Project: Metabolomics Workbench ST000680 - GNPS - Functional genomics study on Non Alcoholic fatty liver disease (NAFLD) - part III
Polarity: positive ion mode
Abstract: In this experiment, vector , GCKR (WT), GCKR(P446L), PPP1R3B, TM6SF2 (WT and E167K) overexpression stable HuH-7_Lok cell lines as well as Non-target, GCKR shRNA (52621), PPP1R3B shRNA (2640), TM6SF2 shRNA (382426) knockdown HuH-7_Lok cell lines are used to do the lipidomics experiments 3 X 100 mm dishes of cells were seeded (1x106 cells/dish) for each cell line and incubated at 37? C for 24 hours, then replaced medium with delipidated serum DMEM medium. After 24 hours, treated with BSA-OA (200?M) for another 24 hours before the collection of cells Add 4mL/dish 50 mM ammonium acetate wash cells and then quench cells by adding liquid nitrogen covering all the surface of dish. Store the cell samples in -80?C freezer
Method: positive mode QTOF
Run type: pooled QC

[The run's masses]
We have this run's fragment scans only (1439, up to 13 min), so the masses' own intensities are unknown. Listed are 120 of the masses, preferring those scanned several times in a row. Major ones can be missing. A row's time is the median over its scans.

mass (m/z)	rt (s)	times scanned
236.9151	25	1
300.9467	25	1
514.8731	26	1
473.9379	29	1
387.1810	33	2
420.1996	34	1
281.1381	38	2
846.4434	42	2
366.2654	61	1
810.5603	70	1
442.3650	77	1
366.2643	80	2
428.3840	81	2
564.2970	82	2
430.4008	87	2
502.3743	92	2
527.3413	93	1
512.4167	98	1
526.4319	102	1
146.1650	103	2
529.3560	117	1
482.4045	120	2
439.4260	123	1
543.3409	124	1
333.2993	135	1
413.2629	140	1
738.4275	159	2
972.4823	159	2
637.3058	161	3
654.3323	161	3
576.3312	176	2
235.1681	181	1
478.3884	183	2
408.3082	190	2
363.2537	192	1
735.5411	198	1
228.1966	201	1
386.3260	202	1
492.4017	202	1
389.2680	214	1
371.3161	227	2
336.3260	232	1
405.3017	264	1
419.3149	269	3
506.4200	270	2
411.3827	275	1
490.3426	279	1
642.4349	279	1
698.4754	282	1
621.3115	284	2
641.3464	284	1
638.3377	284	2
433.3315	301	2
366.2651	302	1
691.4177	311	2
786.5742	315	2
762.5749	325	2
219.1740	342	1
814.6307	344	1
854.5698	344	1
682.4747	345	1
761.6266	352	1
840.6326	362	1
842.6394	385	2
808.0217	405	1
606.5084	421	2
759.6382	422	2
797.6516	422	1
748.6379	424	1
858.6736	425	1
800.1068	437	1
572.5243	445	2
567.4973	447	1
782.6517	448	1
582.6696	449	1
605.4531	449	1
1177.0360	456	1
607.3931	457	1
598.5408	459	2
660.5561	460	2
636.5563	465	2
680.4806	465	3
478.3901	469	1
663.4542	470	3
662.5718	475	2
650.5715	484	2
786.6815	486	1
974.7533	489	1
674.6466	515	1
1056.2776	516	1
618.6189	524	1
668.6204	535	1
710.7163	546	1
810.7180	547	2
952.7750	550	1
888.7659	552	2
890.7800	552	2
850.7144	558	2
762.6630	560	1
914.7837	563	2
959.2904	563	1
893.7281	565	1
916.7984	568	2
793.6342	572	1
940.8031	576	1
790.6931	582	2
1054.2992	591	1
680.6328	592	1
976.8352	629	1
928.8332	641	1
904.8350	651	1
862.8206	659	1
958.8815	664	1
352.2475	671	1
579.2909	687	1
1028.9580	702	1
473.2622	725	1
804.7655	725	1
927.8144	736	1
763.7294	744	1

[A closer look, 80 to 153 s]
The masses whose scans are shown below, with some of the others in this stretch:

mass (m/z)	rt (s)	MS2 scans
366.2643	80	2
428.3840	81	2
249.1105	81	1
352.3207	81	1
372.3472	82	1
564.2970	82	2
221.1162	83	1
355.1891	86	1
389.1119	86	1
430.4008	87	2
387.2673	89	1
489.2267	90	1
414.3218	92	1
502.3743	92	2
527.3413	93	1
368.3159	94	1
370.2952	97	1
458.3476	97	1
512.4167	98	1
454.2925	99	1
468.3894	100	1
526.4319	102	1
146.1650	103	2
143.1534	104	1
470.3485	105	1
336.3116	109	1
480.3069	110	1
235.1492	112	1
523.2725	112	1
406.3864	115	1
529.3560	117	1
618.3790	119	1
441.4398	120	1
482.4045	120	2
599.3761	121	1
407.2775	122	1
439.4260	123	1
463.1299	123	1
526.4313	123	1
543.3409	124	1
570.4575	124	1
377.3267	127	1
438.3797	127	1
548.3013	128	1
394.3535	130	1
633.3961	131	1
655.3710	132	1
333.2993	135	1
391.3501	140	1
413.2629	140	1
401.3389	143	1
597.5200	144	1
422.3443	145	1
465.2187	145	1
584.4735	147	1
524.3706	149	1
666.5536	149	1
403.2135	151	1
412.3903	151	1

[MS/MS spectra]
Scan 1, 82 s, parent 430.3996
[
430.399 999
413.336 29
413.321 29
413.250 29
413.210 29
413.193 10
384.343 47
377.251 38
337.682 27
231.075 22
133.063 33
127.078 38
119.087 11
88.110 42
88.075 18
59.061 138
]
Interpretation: Fragments with one fitting formula: 88.075 C4H10NO+, 59.061 C2H7N2+.

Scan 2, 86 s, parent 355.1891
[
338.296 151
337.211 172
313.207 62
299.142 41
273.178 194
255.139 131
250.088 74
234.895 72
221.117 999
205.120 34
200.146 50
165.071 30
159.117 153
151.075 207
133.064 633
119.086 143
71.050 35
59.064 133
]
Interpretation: Tentative composition C22H27O4+. A better scan would help confirm this.
Peak formulas, by exact mass: 119.086 = C9H11+ | 133.064 = C9H9O+ | 151.075 = C9H11O2+ | 159.117 = C12H15+ | 221.117 = C13H17O3+ | 255.139 = C17H19O2+

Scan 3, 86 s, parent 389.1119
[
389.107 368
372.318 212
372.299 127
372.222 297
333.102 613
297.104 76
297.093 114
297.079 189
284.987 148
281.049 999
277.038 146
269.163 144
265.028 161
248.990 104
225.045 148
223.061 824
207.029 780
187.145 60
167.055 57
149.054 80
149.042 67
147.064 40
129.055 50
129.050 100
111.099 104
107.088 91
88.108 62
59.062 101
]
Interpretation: Reads as siloxane background ion. A better scan would help confirm this.

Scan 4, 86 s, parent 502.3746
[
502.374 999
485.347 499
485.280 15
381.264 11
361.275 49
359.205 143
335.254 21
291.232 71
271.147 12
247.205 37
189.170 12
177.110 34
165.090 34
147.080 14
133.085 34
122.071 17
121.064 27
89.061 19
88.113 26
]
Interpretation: Ion C27H52NO7+, likely [M+NH4]+ of C27H48O7; structure open. Likely class: Benzene and substituted derivatives.
Peak formulas, by exact mass: 121.064 = C8H9O+ | 165.090 = C10H13O2+ | 247.205 = C17H27O+ | 359.205 = C18H31O7+ | 485.347 = C27H49O7+ loss of NH3 | 502.374 = precursor
Possible structures for C27H48O7 [M+NH4]+ (probability): CCCCCCC(C)(C)c1ccc(OCCOCCOCCOCCOCCOCCO)cc1 (0.13) | CCCCCCCCCc1ccc(OCCOCCOCCOCCOCCOCCO)cc1 (0.12) | none of these (0.75)

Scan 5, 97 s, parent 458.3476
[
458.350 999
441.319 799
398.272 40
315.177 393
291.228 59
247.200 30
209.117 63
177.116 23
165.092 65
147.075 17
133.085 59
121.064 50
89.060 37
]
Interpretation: Ion C25H48NO6+, likely [M+NH4]+ of C25H44O6; structure open. Likely class: Benzene and substituted derivatives.
Peak formulas, by exact mass: 121.064 = C8H9O+ | 165.092 = C10H13O2+ | 209.117 = C12H17O3+ | 441.319 = C25H45O6+ loss of NH3 | 458.350 = precursor
Possible structures for C25H44O6 [M+NH4]+ (probability): CCCCCCC(C)(C)c1ccc(OCCOCCOCCOCCOCCO)cc1 (0.50) | CCCCCCCCCc1ccc(OCCOCCOCCOCCOCCO)cc1 (0.06) | CCC(C)CCC(CC)c1ccc(OCCOCCOCCOCCOCCO)cc1 (0.04) | CCCCCC(C)(CC)c1ccc(OCCOCCOCCOCCOCCO)cc1 (0.04) | none of these (0.36)

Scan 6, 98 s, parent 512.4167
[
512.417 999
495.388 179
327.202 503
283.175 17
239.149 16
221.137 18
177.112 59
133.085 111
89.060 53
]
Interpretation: Ion C26H58NO8+, likely [M+NH4]+ of C26H54O8; structure open. Likely class: Organooxygen compounds.
Peak formulas, by exact mass: 89.060 = C4H9O2+ | 133.085 = C6H13O3+ | 177.112 = C8H17O4+ | 327.202 = C14H31O8+ | 495.388 = C26H55O8+ loss of NH3 | 512.417 = precursor
Possible structures for C26H54O8 [M+NH4]+ (probability): Dodecylheptaglycol, CCCCCCCCCCCCOCCOCCOCCOCCOCCOCCOCCO (0.18) | CCCCCCCCCCC(C)OCCOCCOCCOCCOCCOCCOCCO (in silico) (0.07) | CCCCCCCC(CCCC)OCCOCCOCCOCCOCCOCCOCCO (0.06) | none of these (0.69)

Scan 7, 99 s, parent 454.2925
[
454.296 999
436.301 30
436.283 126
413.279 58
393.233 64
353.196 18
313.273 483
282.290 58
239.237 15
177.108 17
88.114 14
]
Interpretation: Fragments are those of a lysophosphatidylethanolamine. Mass fits LPE 16:0, C21H44NO7P, as [M+H]+. Branching and the place of the chain on the backbone are not determined.
Peak formulas, by exact mass: 313.273 = C19H37O3+ | 436.283 = C21H43NO6P+ loss of H2O | 454.296 = precursor

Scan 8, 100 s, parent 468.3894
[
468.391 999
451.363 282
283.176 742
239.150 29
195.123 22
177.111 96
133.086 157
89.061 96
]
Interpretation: Ion C24H54NO7+, likely [M+NH4]+ of C24H50O7; structure open. Likely class: Organooxygen compounds.
Peak formulas, by exact mass: 283.176 = C12H27O7+ | 451.363 = C24H51O7+ loss of NH3 | 468.391 = precursor
Possible structures for C24H50O7 [M+NH4]+ (probability): Hexaethylene glycol monododecyl ether, CCCCCCCCCCCCOCCOCCOCCOCCOCCOCCO (0.45) | CCCCCCCCCCC(C)OCCOCCOCCOCCOCCOCCO (in silico) (0.04) | CCCCCCCC(CCCC)OCCOCCOCCOCCOCCOCCO (0.03) | none of these (0.48)

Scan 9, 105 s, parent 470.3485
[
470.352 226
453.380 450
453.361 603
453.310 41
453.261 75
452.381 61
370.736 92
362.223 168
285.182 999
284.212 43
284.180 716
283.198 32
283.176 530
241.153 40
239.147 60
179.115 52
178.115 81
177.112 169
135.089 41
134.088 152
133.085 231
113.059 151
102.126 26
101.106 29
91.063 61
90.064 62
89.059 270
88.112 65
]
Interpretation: Fragments with one fitting formula: 89.059 C4H9O2+, 88.112 C5H14N+. Commonly read as 89.059 (polyethylene glycol unit), though other structures fit.

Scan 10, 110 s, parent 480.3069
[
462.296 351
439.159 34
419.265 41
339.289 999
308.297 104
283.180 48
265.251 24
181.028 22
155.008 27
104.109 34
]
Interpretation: Level 3: LPE 18:1 | C23H46NO7P | [M+H]+.
Peak formulas, by exact mass: 339.289 = C21H39O3+ | 462.296 = C23H45NO6P+ loss of H2O

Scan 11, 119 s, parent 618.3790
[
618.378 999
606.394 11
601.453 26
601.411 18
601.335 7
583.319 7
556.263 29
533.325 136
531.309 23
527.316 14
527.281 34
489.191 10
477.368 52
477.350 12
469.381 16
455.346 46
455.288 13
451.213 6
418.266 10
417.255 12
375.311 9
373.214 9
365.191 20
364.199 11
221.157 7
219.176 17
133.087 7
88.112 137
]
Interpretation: Mass differences fit C3H9NO2 to 527.316. Fragments with one fitting formula: 88.112 C5H14N+.

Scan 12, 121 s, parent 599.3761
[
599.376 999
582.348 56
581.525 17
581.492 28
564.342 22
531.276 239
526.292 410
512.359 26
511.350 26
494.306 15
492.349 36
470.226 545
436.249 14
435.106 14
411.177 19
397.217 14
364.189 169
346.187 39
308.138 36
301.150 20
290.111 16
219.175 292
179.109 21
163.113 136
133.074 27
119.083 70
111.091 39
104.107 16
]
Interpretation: Mass differences fit NH3 to 582.348. Fragments with one fitting formula: 111.091 C6H11N2+.

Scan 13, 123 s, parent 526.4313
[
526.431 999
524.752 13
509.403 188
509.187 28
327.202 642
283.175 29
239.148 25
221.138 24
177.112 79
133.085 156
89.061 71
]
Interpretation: Ion C27H60NO8+, likely [M+NH4]+ of C27H56O8; structure open. Likely class: Organooxygen compounds.
Peak formulas, by exact mass: 283.175 = C12H27O7+ | 327.202 = C14H31O8+ | 509.403 = C27H57O8+ loss of NH3 | 526.431 = precursor

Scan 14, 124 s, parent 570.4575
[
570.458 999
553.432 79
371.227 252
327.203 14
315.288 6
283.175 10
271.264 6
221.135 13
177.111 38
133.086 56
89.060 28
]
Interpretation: Ion C29H64NO9+, likely [M+NH4]+ of C29H60O9; structure open. Likely class: Organooxygen compounds.
Peak formulas, by exact mass: 89.060 = C4H9O2+ | 133.086 = C6H13O3+ | 177.111 = C8H17O4+ | 327.203 = C14H31O8+ | 371.227 = C16H35O9+ | 553.432 = C29H61O9+ loss of NH3 | 570.458 = precursor
Possible structures for C29H60O9 [M+NH4]+ (probability): CCCCCCCCCCCC(C)OCCOCCOCCOCCOCCOCCOCCOCCO (0.23) | CCCCCCCCCCCCCOCCOCCOCCOCCOCCOCCOCCOCCO (0.06) | CCCCCCC(CCCCCC)OCCOCCOCCOCCOCCOCCOCCOCCO (in silico) (0.03) | none of these (0.68)

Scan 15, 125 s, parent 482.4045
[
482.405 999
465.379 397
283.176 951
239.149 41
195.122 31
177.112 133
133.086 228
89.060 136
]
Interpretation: Ion C25H56NO7+, likely [M+NH4]+ of C25H52O7; structure open. Likely class: Organooxygen compounds.
Peak formulas, by exact mass: 239.149 = C10H23O6+ | 283.176 = C12H27O7+ | 465.379 = C25H53O7+ loss of NH3 | 482.405 = precursor
Possible structures for C25H52O7 [M+NH4]+ (probability): CCCCCCCCCCCCCOCCOCCOCCOCCOCCOCCO (0.22) | CCCCCCCCCCCC(C)OCCOCCOCCOCCOCCOCCO (in silico) (0.10) | none of these (0.68)

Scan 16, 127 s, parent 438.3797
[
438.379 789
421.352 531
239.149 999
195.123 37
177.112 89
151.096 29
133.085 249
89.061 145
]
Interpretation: Ion C23H52NO6+, likely [M+NH4]+ of C23H48O6; structure open.
Peak formulas, by exact mass: 239.149 = C10H23O6+ | 421.352 = C23H49O6+ loss of NH3 | 438.379 = precursor
Possible structures for C23H48O6 [M+NH4]+ (probability): 2-[2-[2-[2-(2-tridecoxyethoxy)ethoxy]ethoxy]ethoxy]ethanol, CCCCCCCCCCCCCOCCOCCOCCOCCOCCO (0.20) | CCCCCCCCCCCC(C)OCCOCCOCCOCCOCCO (in silico) (0.08) | CC(C)CC(C)CCCC(C)CCOCCOCCOCCOCCOCCO (0.03) | none of these (0.69)

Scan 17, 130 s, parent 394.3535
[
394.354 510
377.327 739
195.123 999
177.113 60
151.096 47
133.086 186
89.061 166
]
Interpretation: Ion C21H48NO5+, likely [M+NH4]+ of C21H44O5; structure open. Likely class: Organooxygen compounds.
Peak formulas, by exact mass: 151.096 = C6H15O4+ | 195.123 = C8H19O5+ | 377.327 = C21H45O5+ loss of NH3 | 394.354 = precursor
Possible structures for C21H44O5 [M+NH4]+ (probability): 2-[2-[2-(2-tridecoxyethoxy)ethoxy]ethoxy]ethanol, CCCCCCCCCCCCCOCCOCCOCCOCCO (0.26) | 2-[2-[2-[2-(11-methyldodecoxy)ethoxy]ethoxy]ethoxy]ethanol, CC(C)CCCCCCCCCCOCCOCCOCCOCCO (0.03) | none of these (0.71)

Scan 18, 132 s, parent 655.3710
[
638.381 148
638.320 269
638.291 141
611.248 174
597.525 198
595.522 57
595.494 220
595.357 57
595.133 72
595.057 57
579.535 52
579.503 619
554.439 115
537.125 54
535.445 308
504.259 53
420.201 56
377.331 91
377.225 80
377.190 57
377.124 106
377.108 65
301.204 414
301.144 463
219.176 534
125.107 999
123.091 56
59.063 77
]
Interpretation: Fragments with one fitting formula: 125.107 C7H13N2+, 123.091 C7H11N2+.

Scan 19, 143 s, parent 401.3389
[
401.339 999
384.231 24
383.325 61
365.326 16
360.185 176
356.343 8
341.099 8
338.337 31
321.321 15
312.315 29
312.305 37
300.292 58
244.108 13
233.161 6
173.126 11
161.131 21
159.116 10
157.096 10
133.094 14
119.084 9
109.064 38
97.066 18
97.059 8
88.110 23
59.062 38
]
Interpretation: Tentative composition C27H45O2+. The call may need more than this one scan.

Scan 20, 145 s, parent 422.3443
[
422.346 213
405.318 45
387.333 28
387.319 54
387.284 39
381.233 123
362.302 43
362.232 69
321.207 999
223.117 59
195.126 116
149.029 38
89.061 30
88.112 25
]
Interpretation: Tentative formulas, best first: C29H44NO+, score 0.18.

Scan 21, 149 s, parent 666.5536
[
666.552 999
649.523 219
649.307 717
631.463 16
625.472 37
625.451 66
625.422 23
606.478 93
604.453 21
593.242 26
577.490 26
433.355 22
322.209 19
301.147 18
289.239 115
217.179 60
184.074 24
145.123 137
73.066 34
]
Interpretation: Mass differences fit NH3 to 649.523. Fragments with one fitting formula: 145.123 C8H17O2+.

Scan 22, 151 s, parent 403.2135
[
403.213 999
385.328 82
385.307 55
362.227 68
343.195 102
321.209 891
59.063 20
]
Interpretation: Tentative formulas, best first: C24H27N4O2+, score 0.10.

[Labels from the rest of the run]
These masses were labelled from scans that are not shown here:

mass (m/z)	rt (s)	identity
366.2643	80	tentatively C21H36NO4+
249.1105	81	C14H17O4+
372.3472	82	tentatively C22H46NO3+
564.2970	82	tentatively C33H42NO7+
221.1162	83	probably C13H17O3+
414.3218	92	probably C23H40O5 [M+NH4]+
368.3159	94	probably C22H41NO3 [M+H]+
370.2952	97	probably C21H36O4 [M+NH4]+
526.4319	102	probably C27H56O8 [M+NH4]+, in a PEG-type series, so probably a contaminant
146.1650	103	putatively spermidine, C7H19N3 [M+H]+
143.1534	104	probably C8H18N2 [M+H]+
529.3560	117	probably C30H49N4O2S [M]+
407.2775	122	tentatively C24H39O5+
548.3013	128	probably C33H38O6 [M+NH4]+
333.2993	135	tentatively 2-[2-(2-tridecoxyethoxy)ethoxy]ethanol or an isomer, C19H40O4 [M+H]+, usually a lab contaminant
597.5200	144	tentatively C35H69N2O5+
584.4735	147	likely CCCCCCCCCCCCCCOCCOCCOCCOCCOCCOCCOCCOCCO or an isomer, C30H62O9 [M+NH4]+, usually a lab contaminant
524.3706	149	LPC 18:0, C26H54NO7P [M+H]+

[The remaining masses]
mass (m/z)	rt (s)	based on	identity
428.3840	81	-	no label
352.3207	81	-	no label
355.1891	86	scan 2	tentatively C22H27O4+
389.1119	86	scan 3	probably a siloxane background ion
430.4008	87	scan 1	no label
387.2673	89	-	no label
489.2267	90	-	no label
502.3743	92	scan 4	probably C27H48O7 [M+NH4]+
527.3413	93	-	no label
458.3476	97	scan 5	probably C25H44O6 [M+NH4]+
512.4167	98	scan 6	probably C26H54O8 [M+NH4]+, in a PEG-type series, so probably a contaminant
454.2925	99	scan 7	LPE 16:0, C21H44NO7P [M+H]+
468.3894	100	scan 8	probably C24H50O7 [M+NH4]+, in a PEG-type series, so probably a contaminant
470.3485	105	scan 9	no label
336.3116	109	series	probably an ethoxylated polymer, one of a series 44.026 Da apart in neutral mass
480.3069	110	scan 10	LPE 18:1, C23H46NO7P [M+H]+
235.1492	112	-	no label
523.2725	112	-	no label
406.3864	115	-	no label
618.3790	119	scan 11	no label
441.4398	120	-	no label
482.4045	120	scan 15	probably C25H52O7 [M+NH4]+, in a PEG-type series, so probably a contaminant
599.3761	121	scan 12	no label
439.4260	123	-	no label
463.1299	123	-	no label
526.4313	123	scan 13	probably C27H56O8 [M+NH4]+, in a PEG-type series, so probably a contaminant
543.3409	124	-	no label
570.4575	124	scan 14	probably C29H60O9 [M+NH4]+, in a PEG-type series, so probably a contaminant
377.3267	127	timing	probably [M+H]+ of the molecule that gives 394.3535 (C21H44O5), in a PEG-type series, so probably a contaminant
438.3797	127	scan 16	probably C23H48O6 [M+NH4]+, in a PEG-type series, so probably a contaminant
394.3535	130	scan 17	probably C21H44O5 [M+NH4]+, in a PEG-type series, so probably a contaminant
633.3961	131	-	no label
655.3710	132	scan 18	no label
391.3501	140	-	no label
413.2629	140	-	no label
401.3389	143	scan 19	tentatively C27H45O2+
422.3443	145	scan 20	no label
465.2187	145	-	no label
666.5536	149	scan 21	no label
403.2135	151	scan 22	no label
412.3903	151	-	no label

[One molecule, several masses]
- At 130 s, 2 masses probably come from one molecule, C21H44O5, in a PEG-type series, so probably a contaminant: 394.3535 [M+NH4]+ and 377.3267 [M+H]+.